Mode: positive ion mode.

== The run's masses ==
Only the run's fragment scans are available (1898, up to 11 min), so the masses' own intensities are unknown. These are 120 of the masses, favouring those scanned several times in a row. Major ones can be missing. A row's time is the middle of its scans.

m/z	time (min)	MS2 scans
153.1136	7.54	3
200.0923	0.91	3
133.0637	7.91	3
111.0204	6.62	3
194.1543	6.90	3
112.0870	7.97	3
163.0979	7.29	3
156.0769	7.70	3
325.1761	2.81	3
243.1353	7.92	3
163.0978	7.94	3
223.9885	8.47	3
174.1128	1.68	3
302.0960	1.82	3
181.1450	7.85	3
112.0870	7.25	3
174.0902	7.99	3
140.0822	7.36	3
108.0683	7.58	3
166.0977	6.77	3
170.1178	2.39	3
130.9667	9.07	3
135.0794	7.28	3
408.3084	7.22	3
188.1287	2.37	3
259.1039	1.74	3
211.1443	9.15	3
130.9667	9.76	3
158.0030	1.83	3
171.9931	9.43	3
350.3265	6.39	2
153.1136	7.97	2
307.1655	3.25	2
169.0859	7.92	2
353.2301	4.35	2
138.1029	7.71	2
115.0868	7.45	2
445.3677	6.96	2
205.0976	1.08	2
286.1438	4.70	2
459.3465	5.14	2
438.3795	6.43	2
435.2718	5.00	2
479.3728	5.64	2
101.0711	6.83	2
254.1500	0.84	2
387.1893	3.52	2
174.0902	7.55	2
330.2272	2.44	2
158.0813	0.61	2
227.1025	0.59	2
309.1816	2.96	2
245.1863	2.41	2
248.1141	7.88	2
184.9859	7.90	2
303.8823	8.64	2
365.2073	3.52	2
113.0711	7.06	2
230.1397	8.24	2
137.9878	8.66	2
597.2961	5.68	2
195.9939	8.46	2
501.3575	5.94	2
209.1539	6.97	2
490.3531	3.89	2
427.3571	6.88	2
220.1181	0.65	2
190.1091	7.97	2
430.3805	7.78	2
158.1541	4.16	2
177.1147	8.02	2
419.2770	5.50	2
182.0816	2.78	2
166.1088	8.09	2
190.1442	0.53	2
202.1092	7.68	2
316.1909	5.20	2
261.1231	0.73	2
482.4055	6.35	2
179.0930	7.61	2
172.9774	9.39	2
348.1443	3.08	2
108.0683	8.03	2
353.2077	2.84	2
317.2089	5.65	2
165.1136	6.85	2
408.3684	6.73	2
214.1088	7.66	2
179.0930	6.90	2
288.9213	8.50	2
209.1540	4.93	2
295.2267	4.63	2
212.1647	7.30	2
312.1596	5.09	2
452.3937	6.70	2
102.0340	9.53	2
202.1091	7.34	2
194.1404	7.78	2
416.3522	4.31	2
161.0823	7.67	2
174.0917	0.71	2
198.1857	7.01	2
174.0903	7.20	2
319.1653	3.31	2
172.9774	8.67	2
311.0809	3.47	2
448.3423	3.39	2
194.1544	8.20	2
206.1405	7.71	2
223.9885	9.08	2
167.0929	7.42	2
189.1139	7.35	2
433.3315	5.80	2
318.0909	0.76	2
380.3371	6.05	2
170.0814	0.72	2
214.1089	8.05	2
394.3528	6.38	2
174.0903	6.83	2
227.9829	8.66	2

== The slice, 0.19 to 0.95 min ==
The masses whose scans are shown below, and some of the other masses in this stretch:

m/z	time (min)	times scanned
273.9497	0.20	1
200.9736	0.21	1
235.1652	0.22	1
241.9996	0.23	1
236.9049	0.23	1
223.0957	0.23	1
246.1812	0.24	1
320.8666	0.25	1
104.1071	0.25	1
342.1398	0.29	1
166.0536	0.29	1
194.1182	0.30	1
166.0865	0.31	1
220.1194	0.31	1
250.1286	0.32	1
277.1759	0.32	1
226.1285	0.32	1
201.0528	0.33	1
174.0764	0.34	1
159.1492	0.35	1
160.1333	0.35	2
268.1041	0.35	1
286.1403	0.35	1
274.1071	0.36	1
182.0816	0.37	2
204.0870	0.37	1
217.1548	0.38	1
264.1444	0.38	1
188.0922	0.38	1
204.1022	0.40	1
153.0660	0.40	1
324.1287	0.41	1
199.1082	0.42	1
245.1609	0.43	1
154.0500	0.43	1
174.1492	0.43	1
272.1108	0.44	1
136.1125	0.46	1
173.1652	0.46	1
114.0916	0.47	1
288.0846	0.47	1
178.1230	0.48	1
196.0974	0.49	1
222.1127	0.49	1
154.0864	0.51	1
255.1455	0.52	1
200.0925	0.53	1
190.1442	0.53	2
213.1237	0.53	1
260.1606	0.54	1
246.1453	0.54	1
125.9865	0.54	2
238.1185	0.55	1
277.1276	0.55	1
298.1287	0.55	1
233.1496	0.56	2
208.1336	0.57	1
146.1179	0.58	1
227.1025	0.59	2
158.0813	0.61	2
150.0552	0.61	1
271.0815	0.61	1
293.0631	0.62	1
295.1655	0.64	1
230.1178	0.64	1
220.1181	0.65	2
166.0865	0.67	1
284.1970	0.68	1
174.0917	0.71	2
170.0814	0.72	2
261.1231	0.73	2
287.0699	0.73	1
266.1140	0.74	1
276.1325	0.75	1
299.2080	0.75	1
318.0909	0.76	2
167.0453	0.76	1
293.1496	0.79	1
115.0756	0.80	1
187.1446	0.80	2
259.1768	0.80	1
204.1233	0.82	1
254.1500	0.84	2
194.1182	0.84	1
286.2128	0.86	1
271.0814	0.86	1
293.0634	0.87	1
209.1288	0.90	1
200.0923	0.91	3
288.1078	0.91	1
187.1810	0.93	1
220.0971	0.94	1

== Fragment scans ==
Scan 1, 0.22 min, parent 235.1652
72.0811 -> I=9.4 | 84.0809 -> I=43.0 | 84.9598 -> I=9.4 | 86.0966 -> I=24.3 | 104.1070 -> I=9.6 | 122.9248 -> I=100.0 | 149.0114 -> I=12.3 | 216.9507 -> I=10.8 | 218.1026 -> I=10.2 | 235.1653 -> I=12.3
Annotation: Ion formula probably C10H23N2O4+. Some main peaks are unassigned, so the spectrum may be mixed.

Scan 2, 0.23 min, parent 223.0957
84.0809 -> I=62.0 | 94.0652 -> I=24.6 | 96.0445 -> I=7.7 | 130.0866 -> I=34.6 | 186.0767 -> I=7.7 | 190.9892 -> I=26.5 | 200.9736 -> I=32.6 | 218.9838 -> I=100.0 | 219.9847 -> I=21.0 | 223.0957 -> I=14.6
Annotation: Small ions: 130.0866 C6H12NO2+, 94.0652 C6H8N+, 84.0809 C5H10N+.

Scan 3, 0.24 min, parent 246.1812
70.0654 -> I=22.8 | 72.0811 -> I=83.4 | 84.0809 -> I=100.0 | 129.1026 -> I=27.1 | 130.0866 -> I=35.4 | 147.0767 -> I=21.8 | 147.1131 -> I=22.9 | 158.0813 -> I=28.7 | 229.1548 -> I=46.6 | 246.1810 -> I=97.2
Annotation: Likely formula C11H23N3O3 ([M+H]+, ion C11H24N3O3+). Confidence 0.97.
Assigned peaks: m/z 70.0654 C4H8N+; m/z 72.0811 C4H10N+; m/z 84.0809 C5H10N+; m/z 129.1026 C6H13N2O+; m/z 130.0866 C6H12NO2+; m/z 147.0767 C5H11N2O3+ loss of C6H13N; m/z 147.1131 C6H15N2O2+ loss of C5H9NO; m/z 158.0813 C7H12NO3+ loss of C4H12N2; m/z 229.1548 C11H21N2O3+ loss of NH3; m/z 246.1810 C11H24N3O3+ precursor
Possible structures for C11H23N3O3 [M+H]+ (probability): N8-succinylspermidine, NCCCNCCCCNC(=O)CCC(=O)O 0.45; something else 0.55

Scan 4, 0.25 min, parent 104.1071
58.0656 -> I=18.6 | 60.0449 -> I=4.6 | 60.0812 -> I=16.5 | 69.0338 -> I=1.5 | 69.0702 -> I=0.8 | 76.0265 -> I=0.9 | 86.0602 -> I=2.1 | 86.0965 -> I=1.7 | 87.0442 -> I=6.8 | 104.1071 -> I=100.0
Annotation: Choline, C[N+](C)(C)CCO; C5H14NO, [M]+. No standard was run. Confidence 0.92.
Assigned peaks: m/z 58.0656 C3H8N+ dimethyliminium; m/z 60.0449 C2H6NO+ loss of C3H8; m/z 60.0812 C3H10N+ protonated trimethylamine; m/z 69.0702 C5H9+ loss of H2O + NH3; m/z 86.0965 C5H12N+ loss of H2O; m/z 104.1071 C5H14NO+ precursor
Possible structures for C5H14NO [M]+ (probability): Choline, C[N+](C)(C)CCO 0.92; something else 0.08

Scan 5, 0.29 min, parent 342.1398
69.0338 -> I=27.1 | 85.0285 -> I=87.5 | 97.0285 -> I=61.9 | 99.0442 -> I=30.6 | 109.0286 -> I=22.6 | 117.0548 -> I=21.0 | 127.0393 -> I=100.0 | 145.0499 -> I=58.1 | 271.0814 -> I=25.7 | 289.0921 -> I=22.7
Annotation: Likely formula C12H20O10 ([M+NH4]+, ion C12H24NO10+). Confidence 0.97.
Assigned peaks: m/z 69.0338 C4H5O+; m/z 85.0285 C4H5O2+; m/z 97.0285 C5H5O2+; m/z 99.0442 C5H7O2+; m/z 109.0286 C6H5O2+; m/z 117.0548 C5H9O3+; m/z 127.0393 C6H7O3+; m/z 145.0499 C6H9O4+; m/z 271.0814 C12H15O7+; m/z 289.0921 C12H17O8+ loss of 2 H2O + NH3

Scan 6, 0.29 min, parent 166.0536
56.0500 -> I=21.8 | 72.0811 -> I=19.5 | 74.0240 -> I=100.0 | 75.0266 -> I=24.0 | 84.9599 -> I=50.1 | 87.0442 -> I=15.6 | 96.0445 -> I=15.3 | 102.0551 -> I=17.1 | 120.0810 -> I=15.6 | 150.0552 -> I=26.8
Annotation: [M+H]+ of C5H11NO3S; a weak lead is Methionine sulfoxide, C[S+]([O-])CCC(N)C(=O)O or something close to it. Confidence 0.68.
Assigned peaks: m/z 56.0500 C3H6N+; m/z 72.0811 C4H10N+ loss of CH2O3S; m/z 74.0240 C2H4NO2+ loss of C3H8OS; m/z 87.0442 C4H7O2+ loss of CH5NOS; m/z 96.0445 C5H6NO+; m/z 102.0551 C4H8NO2+ loss of CH4OS
Possible structures for C5H11NO3S [M+H]+ (probability): Methionine sulfoxide, C[S+]([O-])CCC(N)C(=O)O 0.30; something else 0.70

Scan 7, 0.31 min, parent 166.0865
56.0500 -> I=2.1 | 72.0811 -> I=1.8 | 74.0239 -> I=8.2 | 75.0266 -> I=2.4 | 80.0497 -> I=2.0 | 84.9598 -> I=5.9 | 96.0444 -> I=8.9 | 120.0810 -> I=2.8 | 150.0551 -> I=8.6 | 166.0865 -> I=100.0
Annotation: Likely formula C9H11NO2 ([M+H]+, ion C9H12NO2+). Confidence 0.75.
Assigned peaks: m/z 56.0500 C3H6N+; m/z 74.0239 C2H4NO2+ loss of C7H8; m/z 80.0497 C5H6N+ loss of C4H6O2; m/z 96.0444 C5H6NO+ loss of C4H6O; m/z 120.0810 C8H10N+ loss of CH2O2; m/z 150.0551 C8H8NO2+ loss of CH4; m/z 166.0865 C9H12NO2+ precursor
Possible structures for C9H11NO2 [M+H]+ (probability): 4-(Dimethylamino)benzoic acid, CN(C)c1ccc(C(=O)O)cc1 0.17; something else 0.83

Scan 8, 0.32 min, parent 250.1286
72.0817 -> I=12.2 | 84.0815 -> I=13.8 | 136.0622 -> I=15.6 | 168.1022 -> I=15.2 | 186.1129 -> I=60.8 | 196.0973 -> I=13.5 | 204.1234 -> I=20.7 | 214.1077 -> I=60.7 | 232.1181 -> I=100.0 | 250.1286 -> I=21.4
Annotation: Likely formula C10H19NO6 ([M+H]+, ion C10H20NO6+). Confidence 0.97.
Assigned peaks: m/z 72.0817 C4H10N+; m/z 84.0815 C5H10N+; m/z 168.1022 C9H14NO2+; m/z 186.1129 C9H16NO3+ loss of CH2O2 + H2O; m/z 196.0973 C10H14NO3+ loss of 3 H2O; m/z 204.1234 C9H18NO4+ loss of CH2O2; m/z 214.1077 C10H16NO4+ loss of 2 H2O; m/z 232.1181 C10H18NO5+ loss of H2O; m/z 250.1286 C10H20NO6+ precursor
Possible structures for C10H19NO6 [M+H]+ (probability): CC(C)C(NCC1(O)OCC(O)C1O)C(=O)O (in silico) 0.14; CC(C)C(NCC(=O)C(O)C(O)CO)C(=O)O 0.13; O=C(O)CCCCNCC1(O)OCC(O)C1O 0.04; something else 0.69

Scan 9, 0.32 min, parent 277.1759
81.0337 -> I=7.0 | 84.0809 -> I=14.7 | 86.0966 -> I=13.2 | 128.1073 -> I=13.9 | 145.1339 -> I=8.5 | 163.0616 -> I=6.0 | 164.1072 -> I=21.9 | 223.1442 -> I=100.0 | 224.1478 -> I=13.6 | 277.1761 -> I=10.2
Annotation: Likely formula C12H24N2O5 ([M+H]+, ion C12H25N2O5+). Confidence 0.97.
Assigned peaks: m/z 81.0337 C5H5O+; m/z 84.0809 C5H10N+; m/z 86.0966 C5H12N+; m/z 128.1073 C7H14NO+; m/z 145.1339 C7H17N2O+; m/z 164.1072 C10H14NO+; m/z 223.1442 C12H19N2O2+ loss of 3 H2O; m/z 277.1761 C12H25N2O5+ precursor
Possible structures for C12H24N2O5 [M+H]+ (probability): CC(=O)NCCCCCNCC(=O)C(O)C(O)CO (in silico) 0.15; CC(=O)NCCCCCNCC1(O)OCC(O)C1O (in silico) 0.05; something else 0.80

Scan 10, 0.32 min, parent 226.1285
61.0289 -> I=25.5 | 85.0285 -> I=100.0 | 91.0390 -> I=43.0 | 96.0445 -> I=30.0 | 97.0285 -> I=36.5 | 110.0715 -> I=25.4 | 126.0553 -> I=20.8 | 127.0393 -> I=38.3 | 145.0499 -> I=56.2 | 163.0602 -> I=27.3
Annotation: Composition C8H20NO6+; not identified further. Confidence 0.98. Likely class: Organooxygen compounds.
Assigned peaks: m/z 61.0289 C2H5O2+; m/z 85.0285 C4H5O2+; m/z 91.0390 C3H7O3+; m/z 97.0285 C5H5O2+; m/z 127.0393 C6H7O3+; m/z 145.0499 C6H9O4+; m/z 163.0602 C6H11O5+

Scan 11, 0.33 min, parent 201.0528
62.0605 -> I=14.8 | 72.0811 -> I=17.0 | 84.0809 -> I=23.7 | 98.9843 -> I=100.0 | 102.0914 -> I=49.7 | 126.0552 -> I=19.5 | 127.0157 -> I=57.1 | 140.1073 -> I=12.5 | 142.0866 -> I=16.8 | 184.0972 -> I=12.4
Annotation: Small ions: 126.0552 C6H8NO2+, 84.0809 C5H10N+, 72.0811 C4H10N+, 62.0605 C2H8NO+.

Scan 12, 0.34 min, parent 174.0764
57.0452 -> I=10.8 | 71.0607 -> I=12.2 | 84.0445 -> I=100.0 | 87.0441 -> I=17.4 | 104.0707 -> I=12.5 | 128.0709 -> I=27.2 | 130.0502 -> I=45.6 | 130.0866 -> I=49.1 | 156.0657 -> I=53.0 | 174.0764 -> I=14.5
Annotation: Composition C7H12NO4+; not identified further. Confidence 1.00.
Assigned peaks: m/z 84.0445 C4H6NO+ loss of C3H6O3; m/z 87.0441 C4H7O2+ loss of C3H5NO2; m/z 104.0707 C4H10NO2+ loss of C3H2O2; m/z 128.0709 C6H10NO2+ loss of CH2O2; m/z 130.0502 C5H8NO3+ loss of C2H4O; m/z 130.0866 C6H12NO2+ loss of CO2; m/z 156.0657 C7H10NO3+ loss of H2O; m/z 174.0764 C7H12NO4+ precursor

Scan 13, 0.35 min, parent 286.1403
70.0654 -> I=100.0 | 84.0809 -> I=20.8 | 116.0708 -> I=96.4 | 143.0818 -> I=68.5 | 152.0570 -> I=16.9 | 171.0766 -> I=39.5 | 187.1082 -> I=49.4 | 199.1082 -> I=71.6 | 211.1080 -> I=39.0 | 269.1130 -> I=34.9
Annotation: Ion formula probably C12H20N3O5+. This spectrum alone may not be enough to confirm it. Confidence 0.57.
Assigned peaks: m/z 70.0654 C4H8N+; m/z 84.0809 C5H10N+; m/z 116.0708 C5H10NO2+; m/z 143.0818 C6H11N2O2+; m/z 171.0766 C7H11N2O3+; m/z 187.1082 C8H15N2O3+ loss of C4H5NO2; m/z 199.1082 C9H15N2O3+ loss of C3H5NO2; m/z 211.1080 C10H15N2O3+ loss of C2H5NO2; m/z 269.1130 C12H17N2O5+ loss of NH3
Possible structures for C12H19N3O5 [M+H]+ (probability): O=C(NCC(=O)N1CCCC1C(=O)O)C1CC(O)CN1 (in silico) 0.12; something else 0.88

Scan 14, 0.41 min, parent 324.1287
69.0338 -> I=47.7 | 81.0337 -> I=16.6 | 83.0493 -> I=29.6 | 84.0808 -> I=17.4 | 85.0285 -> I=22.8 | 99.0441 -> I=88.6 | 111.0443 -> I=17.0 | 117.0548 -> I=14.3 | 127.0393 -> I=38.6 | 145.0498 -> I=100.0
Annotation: Likely formula C12H18O9 ([M+NH4]+, ion C12H22NO9+). Confidence 0.80.
Assigned peaks: m/z 69.0338 C4H5O+; m/z 81.0337 C5H5O+; m/z 83.0493 C5H7O+; m/z 85.0285 C4H5O2+; m/z 99.0441 C5H7O2+; m/z 111.0443 C6H7O2+; m/z 117.0548 C5H9O3+; m/z 127.0393 C6H7O3+; m/z 145.0498 C6H9O4+

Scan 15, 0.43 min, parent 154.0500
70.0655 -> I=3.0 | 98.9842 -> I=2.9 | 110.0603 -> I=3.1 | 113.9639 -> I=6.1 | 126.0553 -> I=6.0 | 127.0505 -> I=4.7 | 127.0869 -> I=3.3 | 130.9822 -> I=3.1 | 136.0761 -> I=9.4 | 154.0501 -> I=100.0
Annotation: Likely formula C7H7NO3 ([M+H]+, ion C7H8NO3+).

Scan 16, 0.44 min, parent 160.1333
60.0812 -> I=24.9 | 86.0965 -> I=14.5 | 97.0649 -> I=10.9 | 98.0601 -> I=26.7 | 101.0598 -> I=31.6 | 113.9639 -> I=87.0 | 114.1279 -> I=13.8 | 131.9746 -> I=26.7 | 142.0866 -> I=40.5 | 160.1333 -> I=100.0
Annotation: Composition C8H18NO2+; not identified further.

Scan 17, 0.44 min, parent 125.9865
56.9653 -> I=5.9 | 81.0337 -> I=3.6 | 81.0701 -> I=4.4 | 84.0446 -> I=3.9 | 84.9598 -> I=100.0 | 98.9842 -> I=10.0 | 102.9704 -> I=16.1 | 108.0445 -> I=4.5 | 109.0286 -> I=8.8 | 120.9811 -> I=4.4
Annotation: Reads as calcium adduct ion (CaC3H4NO2+). Confidence 0.65.

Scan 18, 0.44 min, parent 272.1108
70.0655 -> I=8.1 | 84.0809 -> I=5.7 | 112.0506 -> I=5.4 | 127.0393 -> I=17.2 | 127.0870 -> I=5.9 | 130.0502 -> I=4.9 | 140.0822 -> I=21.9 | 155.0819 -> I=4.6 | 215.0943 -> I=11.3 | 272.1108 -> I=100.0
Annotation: Ion formula probably C10H19NNaO6+. Another ion of the same compound would help confirm this. Confidence 0.89.
Assigned peaks: m/z 70.0655 C4H8N+; m/z 84.0809 C5H10N+; m/z 127.0393 C6H7O3+; m/z 130.0502 C5H8NO3+; m/z 272.1108 C10H19NNaO6+ precursor

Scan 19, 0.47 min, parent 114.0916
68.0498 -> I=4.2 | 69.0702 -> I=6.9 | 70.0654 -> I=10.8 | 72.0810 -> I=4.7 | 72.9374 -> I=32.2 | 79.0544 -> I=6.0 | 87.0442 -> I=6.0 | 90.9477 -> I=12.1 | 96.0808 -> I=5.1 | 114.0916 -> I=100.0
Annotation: Likely formula C6H11NO ([M+H]+, ion C6H12NO+).

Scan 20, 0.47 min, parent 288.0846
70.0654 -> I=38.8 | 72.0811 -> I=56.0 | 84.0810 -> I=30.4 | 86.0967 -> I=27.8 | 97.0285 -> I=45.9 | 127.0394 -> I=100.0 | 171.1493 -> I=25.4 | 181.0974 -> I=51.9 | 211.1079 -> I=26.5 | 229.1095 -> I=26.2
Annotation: Small ions: 127.0394 C6H7O3+, 97.0285 C5H5O2+, 86.0967 C5H12N+, 84.0810 C5H10N+, 72.0811 C4H10N+, 70.0654 C4H8N+.

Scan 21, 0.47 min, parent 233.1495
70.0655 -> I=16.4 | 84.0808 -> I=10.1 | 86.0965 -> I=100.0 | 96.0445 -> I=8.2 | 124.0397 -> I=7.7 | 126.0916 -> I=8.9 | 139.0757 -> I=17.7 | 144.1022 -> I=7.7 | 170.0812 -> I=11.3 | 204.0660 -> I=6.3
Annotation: Likely formula C10H17NO4 ([M+NH4]+, ion C10H21N2O4+). Confidence 0.84.
Assigned peaks: m/z 70.0655 C4H8N+; m/z 84.0808 C5H10N+; m/z 86.0965 C5H12N+; m/z 96.0445 C5H6NO+; m/z 124.0397 C6H6NO2+; m/z 126.0916 C7H12NO+; m/z 139.0757 C8H11O2+; m/z 144.1022 C7H14NO2+ loss of C3H7NO2; m/z 170.0812 C8H12NO3+

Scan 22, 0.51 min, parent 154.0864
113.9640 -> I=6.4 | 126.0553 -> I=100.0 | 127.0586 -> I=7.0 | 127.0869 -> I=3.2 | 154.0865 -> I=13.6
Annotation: Composition C8H12NO2+; not identified further. Confidence 0.97.
Assigned peaks: m/z 126.0553 C6H8NO2+ loss of C2H4; m/z 154.0865 C8H12NO2+ precursor

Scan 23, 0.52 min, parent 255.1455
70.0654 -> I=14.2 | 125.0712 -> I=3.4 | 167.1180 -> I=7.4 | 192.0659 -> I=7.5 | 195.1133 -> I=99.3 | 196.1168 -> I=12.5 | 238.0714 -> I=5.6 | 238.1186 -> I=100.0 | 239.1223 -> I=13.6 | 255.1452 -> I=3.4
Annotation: Composition C11H19N4O3+; not identified further. Confidence 0.96.
Assigned peaks: m/z 70.0654 C4H8N+; m/z 167.1180 C9H15N2O+ loss of C2H4N2O2; m/z 195.1133 C10H15N2O2+ loss of CH4N2O; m/z 238.1186 C11H16N3O3+ loss of NH3; m/z 255.1452 C11H19N4O3+ precursor

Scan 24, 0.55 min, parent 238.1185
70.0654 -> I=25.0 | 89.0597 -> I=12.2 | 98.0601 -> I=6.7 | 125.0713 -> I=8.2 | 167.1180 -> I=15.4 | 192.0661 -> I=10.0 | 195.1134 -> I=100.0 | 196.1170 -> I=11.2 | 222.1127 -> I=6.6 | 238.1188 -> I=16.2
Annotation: Composition C11H16N3O3+; not identified further. Confidence 0.91.
Assigned peaks: m/z 70.0654 C4H8N+; m/z 98.0601 C5H8NO+; m/z 125.0713 C6H9N2O+; m/z 167.1180 C9H15N2O+ loss of C2HNO2; m/z 192.0661 C10H10NO3+ loss of CH6N2; m/z 195.1134 C10H15N2O2+ loss of HNCO; m/z 238.1188 C11H16N3O3+ precursor

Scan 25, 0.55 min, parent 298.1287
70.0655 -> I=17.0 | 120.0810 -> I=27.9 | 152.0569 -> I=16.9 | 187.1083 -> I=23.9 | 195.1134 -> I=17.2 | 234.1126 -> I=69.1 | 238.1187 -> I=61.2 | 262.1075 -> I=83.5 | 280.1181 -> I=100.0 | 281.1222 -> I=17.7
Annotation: Likely formula C14H19NO6 ([M+H]+, ion C14H20NO6+). Confidence 0.93. Likely class: Carboxylic acids and derivatives.
Assigned peaks: m/z 70.0655 C4H8N+; m/z 120.0810 C8H10N+; m/z 234.1126 C13H16NO3+ loss of CH2O2 + H2O; m/z 262.1075 C14H16NO4+ loss of 2 H2O; m/z 280.1181 C14H18NO5+ loss of H2O
Possible structures for C14H19NO6 [M+H]+ (probability): O=C(O)C(Cc1ccccc1)NCC1(O)OCC(O)C1O 0.24; O=C(O)C(Cc1ccccc1)NCC(=O)C(O)C(O)CO 0.19; something else 0.57

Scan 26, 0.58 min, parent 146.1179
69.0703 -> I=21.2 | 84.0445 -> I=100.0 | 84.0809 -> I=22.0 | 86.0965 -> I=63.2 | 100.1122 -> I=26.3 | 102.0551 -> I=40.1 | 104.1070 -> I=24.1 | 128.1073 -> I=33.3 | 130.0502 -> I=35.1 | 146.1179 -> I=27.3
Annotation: Ion formula probably C7H16NO2+. This scan alone may not settle the call. Confidence 0.86.
Assigned peaks: m/z 69.0703 C5H9+ loss of C2H7NO2; m/z 84.0445 C4H6NO+; m/z 84.0809 C5H10N+ loss of C2H6O2; m/z 86.0965 C5H12N+ loss of C2H4O2; m/z 100.1122 C6H14N+ loss of CH2O2; m/z 102.0551 C4H8NO2+ loss of C3H8; m/z 104.1070 C5H14NO+ loss of C2H2O; m/z 128.1073 C7H14NO+ loss of H2O; m/z 146.1179 C7H16NO2+ precursor

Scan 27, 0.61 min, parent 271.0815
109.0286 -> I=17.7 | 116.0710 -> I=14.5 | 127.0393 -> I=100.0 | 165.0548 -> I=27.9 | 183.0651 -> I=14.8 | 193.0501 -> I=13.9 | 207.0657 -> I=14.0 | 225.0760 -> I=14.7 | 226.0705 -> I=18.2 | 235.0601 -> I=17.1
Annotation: Best formula C12H14O7 as [M+H]+; not identified further.
Assigned peaks: m/z 109.0286 C6H5O2+; m/z 127.0393 C6H7O3+; m/z 165.0548 C9H9O3+; m/z 183.0651 C9H11O4+ loss of C3H4O3; m/z 193.0501 C10H9O4+ loss of C2H6O3; m/z 207.0657 C11H11O4+ loss of CH2O2 + H2O; m/z 225.0760 C11H13O5+ loss of CH2O2; m/z 235.0601 C12H11O5+ loss of 2 H2O

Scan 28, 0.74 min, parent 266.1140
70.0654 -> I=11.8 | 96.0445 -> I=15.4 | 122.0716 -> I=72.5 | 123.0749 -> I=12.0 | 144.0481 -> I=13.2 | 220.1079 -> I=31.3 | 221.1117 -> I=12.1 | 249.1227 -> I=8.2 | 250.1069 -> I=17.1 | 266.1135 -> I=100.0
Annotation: Ion formula probably C12H16N3O4+. Confidence 0.52.
Assigned peaks: m/z 70.0654 C4H8N+; m/z 96.0445 C5H6NO+; m/z 122.0716 C6H8N3+; m/z 220.1079 C11H14N3O2+ loss of CH2O2; m/z 266.1135 C12H16N3O4+ precursor

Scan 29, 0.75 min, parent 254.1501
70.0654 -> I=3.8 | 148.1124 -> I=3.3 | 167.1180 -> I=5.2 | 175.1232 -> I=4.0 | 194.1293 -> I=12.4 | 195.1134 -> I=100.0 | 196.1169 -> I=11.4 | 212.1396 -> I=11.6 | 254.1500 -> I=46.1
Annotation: Composition C12H20N3O3+; not identified further. Confidence 0.99.
Assigned peaks: m/z 167.1180 C9H15N2O+ loss of C3H5NO2; m/z 175.1232 C11H15N2+ loss of CH5NO3; m/z 194.1293 C10H16N3O+ loss of C2H4O2; m/z 195.1134 C10H15N2O2+ loss of C2H5NO; m/z 212.1396 C10H18N3O2+ loss of C2H2O; m/z 254.1500 C12H20N3O3+ precursor

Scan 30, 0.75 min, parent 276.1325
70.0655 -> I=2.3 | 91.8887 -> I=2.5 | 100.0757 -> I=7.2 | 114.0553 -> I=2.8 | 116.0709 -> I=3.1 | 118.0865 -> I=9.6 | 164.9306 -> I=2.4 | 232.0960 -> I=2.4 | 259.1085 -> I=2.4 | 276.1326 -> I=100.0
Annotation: Likely formula C12H19N3O3 ([M+Na]+, ion C12H19N3NaO3+). Another ion of the same compound would help confirm this. Confidence 0.90.
Assigned peaks: m/z 70.0655 C4H8N+; m/z 100.0757 C5H10NO+; m/z 114.0553 C5H8NO2+; m/z 116.0709 C5H10NO2+; m/z 118.0865 C5H12NO2+; m/z 276.1326 C12H19N3NaO3+ precursor

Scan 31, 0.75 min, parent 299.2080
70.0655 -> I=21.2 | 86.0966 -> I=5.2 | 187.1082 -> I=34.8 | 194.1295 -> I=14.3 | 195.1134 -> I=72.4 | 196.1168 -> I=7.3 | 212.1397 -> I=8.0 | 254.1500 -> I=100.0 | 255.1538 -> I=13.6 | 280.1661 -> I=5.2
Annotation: Ion formula probably C14H27N4O3+. Confidence 0.70.
Assigned peaks: m/z 70.0655 C4H8N+; m/z 86.0966 C5H12N+; m/z 187.1082 C8H15N2O3+; m/z 194.1295 C10H16N3O+; m/z 195.1134 C10H15N2O2+; m/z 212.1397 C10H18N3O2+ loss of C4H9NO; m/z 254.1500 C12H20N3O3+ loss of C2H7N

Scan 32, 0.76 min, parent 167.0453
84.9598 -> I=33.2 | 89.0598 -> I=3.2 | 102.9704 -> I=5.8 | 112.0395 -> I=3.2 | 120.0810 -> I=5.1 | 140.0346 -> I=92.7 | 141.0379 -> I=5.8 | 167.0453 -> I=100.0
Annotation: Likely formula C7H6N2O3 ([M+H]+, ion C7H7N2O3+). Confidence 0.99.
Assigned peaks: m/z 140.0346 C6H6NO3+ loss of HCN; m/z 167.0453 C7H7N2O3+ precursor
Possible structures for C7H6N2O3 [M+H]+ (probability): 6-carbamoylpyridine-2-carboxylic acid, NC(=O)c1cccc(C(=O)O)n1 0.12; 2-carbamoylpyridine-4-carboxylic acid, NC(=O)c1cc(C(=O)O)ccn1 0.08; something else 0.80

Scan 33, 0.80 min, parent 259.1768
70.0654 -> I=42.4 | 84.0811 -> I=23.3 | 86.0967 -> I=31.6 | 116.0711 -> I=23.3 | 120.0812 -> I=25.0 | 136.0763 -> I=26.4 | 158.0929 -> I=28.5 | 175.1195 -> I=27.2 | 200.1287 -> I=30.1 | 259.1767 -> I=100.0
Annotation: Likely formula C11H22N4O3 ([M+H]+, ion C11H23N4O3+). Confidence 0.92.
Assigned peaks: m/z 70.0654 C4H8N+; m/z 84.0811 C5H10N+; m/z 86.0967 C5H12N+; m/z 116.0711 C5H10NO2+; m/z 120.0812 C8H10N+; m/z 136.0763 C8H10NO+; m/z 158.0929 C6H12N3O2+; m/z 175.1195 C6H15N4O2+ loss of C5H8O; m/z 200.1287 C10H18NO3+ loss of CH5N3; m/z 259.1767 C11H23N4O3+ precursor
Possible structures for C11H22N4O3 [M+H]+ (probability): CC(C)CC(=O)NC(CCCNC(=N)N)C(=O)O (in silico) 0.13; Arg-C5:0, CCCCC(=O)NC(CCCNC(=N)N)C(=O)O (in silico) 0.09; something else 0.78

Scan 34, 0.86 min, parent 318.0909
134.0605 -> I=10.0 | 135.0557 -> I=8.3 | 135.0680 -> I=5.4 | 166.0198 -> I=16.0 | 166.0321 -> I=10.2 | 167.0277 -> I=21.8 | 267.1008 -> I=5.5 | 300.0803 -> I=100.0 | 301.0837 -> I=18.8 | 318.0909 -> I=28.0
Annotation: Likely formula C15H15N3O3S ([M+H]+, ion C15H16N3O3S+). Confidence 0.86.
Assigned peaks: m/z 134.0605 C8H8NO+; m/z 135.0557 C7H7N2O+; m/z 166.0198 C7H6N2OS+•; m/z 166.0321 C8H8NOS+; m/z 167.0277 C7H7N2OS+; m/z 300.0803 C15H14N3O2S+ loss of H2O; m/z 318.0909 C15H16N3O3S+ precursor
Possible structures for C15H15N3O3S [M+H]+ (probability): Cc1c(CSc2nc3ccc(O)cc3[nH]2)[nH]cc(CO)c1=O (in silico) 0.10; something else 0.90

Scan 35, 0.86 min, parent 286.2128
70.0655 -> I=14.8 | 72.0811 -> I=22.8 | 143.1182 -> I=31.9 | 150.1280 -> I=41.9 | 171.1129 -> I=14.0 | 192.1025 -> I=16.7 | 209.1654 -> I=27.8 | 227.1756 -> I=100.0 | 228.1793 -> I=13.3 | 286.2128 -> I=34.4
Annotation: Level 4: C14H27N3O3 | [M+H]+.
Assigned peaks: m/z 70.0655 C4H8N+; m/z 72.0811 C4H10N+; m/z 143.1182 C7H15N2O+; m/z 150.1280 C10H16N+; m/z 171.1129 C8H15N2O2+; m/z 209.1654 C12H21N2O+ loss of C2H7NO2; m/z 227.1756 C12H23N2O2+ loss of C2H5NO; m/z 286.2128 C14H28N3O3+ precursor

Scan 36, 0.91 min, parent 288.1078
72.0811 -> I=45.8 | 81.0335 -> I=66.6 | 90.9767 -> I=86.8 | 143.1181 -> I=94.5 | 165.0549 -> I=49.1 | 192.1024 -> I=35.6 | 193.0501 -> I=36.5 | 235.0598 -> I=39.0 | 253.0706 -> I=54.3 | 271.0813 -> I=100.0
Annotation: Composition C12H18NO7+; not identified further. Confidence 0.99.
Assigned peaks: m/z 81.0335 C5H5O+; m/z 165.0549 C9H9O3+; m/z 192.1024 C11H14NO2+ loss of CH4O5; m/z 193.0501 C10H9O4+; m/z 235.0598 C12H11O5+ loss of 2 H2O + NH3; m/z 253.0706 C12H13O6+ loss of H2O + NH3; m/z 271.0813 C12H15O7+ loss of NH3

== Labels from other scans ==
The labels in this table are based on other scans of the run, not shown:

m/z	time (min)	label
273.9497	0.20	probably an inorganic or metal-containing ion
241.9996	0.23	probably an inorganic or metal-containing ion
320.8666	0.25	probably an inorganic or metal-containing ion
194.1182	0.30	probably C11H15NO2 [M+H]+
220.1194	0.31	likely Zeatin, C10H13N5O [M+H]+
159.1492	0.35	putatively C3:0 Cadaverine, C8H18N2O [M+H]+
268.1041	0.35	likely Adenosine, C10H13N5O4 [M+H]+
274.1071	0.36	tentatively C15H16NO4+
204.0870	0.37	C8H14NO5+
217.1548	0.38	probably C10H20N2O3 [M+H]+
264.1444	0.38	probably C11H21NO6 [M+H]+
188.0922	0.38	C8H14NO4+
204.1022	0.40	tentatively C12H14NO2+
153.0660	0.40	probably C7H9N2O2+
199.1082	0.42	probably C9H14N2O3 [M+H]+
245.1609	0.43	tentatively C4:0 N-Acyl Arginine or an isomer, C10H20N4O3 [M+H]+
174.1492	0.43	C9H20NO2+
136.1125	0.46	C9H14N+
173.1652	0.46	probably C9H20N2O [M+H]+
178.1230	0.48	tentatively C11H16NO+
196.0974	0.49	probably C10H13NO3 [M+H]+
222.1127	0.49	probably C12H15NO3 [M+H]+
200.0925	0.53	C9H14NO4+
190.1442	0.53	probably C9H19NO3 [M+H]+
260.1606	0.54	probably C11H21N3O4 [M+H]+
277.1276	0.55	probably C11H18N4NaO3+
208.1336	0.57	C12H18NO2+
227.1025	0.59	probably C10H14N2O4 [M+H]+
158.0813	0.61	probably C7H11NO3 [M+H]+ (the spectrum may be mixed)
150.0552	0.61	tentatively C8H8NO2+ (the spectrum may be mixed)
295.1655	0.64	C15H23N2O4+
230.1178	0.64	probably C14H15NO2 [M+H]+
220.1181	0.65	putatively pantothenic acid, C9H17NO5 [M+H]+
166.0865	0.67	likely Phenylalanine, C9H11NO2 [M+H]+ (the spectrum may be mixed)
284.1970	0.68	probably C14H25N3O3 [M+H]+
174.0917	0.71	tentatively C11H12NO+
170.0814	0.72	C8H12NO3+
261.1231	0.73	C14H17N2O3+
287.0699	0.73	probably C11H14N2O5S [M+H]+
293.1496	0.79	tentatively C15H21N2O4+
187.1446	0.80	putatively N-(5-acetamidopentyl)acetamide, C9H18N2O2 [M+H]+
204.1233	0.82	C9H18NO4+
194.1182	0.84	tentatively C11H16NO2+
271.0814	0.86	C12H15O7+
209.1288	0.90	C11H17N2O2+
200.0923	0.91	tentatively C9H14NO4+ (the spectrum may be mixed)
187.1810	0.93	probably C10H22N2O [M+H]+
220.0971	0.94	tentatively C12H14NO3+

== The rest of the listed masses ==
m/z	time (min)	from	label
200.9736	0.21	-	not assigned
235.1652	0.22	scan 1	tentatively C10H23N2O4+ (the spectrum may be mixed)
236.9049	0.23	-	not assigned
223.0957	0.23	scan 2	not assigned
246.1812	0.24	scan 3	probably C11H23N3O3 [M+H]+
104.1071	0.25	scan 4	Choline, C5H14NO [M]+
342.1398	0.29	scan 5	probably C12H20O10 [M+NH4]+
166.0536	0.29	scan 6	tentatively Methionine sulfoxide or an isomer, C5H11NO3S [M+H]+
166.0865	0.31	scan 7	probably C9H11NO2 [M+H]+
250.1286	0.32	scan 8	probably C10H19NO6 [M+H]+
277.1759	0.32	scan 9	probably C12H24N2O5 [M+H]+
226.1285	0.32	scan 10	C8H20NO6+
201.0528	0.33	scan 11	not assigned
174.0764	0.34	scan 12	C7H12NO4+
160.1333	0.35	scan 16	probably C8H18NO2+
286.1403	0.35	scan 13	tentatively C12H20N3O5+
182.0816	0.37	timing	probably [M+H-NH3]+ of the molecule that gives 199.1082 (C9H14N2O3)
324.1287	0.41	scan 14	probably C12H18O9 [M+NH4]+
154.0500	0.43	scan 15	probably C7H7NO3 [M+H]+
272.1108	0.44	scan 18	tentatively C10H19NNaO6+
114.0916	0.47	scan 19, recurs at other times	probably C6H11NO [M+H]+ (perhaps background, or a peak's tail)
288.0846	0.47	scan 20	not assigned
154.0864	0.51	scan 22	C8H12NO2+
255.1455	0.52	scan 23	C11H19N4O3+
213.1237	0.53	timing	probably [M+NH4]+ of the molecule that gives 196.0974 (C10H13NO3)
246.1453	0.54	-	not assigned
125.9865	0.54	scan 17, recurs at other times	probably a calcium adduct ion (perhaps background, or a peak's tail)
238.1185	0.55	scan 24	C11H16N3O3+
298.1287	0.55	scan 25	probably C14H19NO6 [M+H]+
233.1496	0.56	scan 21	probably C10H17NO4 [M+NH4]+
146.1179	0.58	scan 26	tentatively C7H16NO2+
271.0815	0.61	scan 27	probably C12H14O7 [M+H]+
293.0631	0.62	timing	probably [M+Na]+ of the molecule that gives 271.0815 (C12H14O7)
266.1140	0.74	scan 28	tentatively C12H16N3O4+
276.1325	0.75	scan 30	probably C12H19N3O3 [M+Na]+
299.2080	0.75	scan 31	tentatively C14H27N4O3+
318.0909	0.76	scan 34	probably C15H15N3O3S [M+H]+
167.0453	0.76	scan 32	probably C7H6N2O3 [M+H]+
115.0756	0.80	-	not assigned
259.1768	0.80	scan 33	probably C11H22N4O3 [M+H]+
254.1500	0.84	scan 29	C12H20N3O3+
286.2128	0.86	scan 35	probably C14H27N3O3 [M+H]+
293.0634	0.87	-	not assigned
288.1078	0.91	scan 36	C12H18NO7+

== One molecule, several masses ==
- At 0.42 min, 2 masses probably come from one molecule, C9H14N2O3: 199.1082 [M+H]+ and 182.0816 [M+H-NH3]+.
- At 0.49 min, 2 masses probably come from one molecule, C10H13NO3: 196.0974 [M+H]+ and 213.1237 [M+NH4]+.
- At 0.61 min, 2 masses probably come from one molecule, C12H14O7: 271.0815 [M+H]+ and 293.0631 [M+Na]+.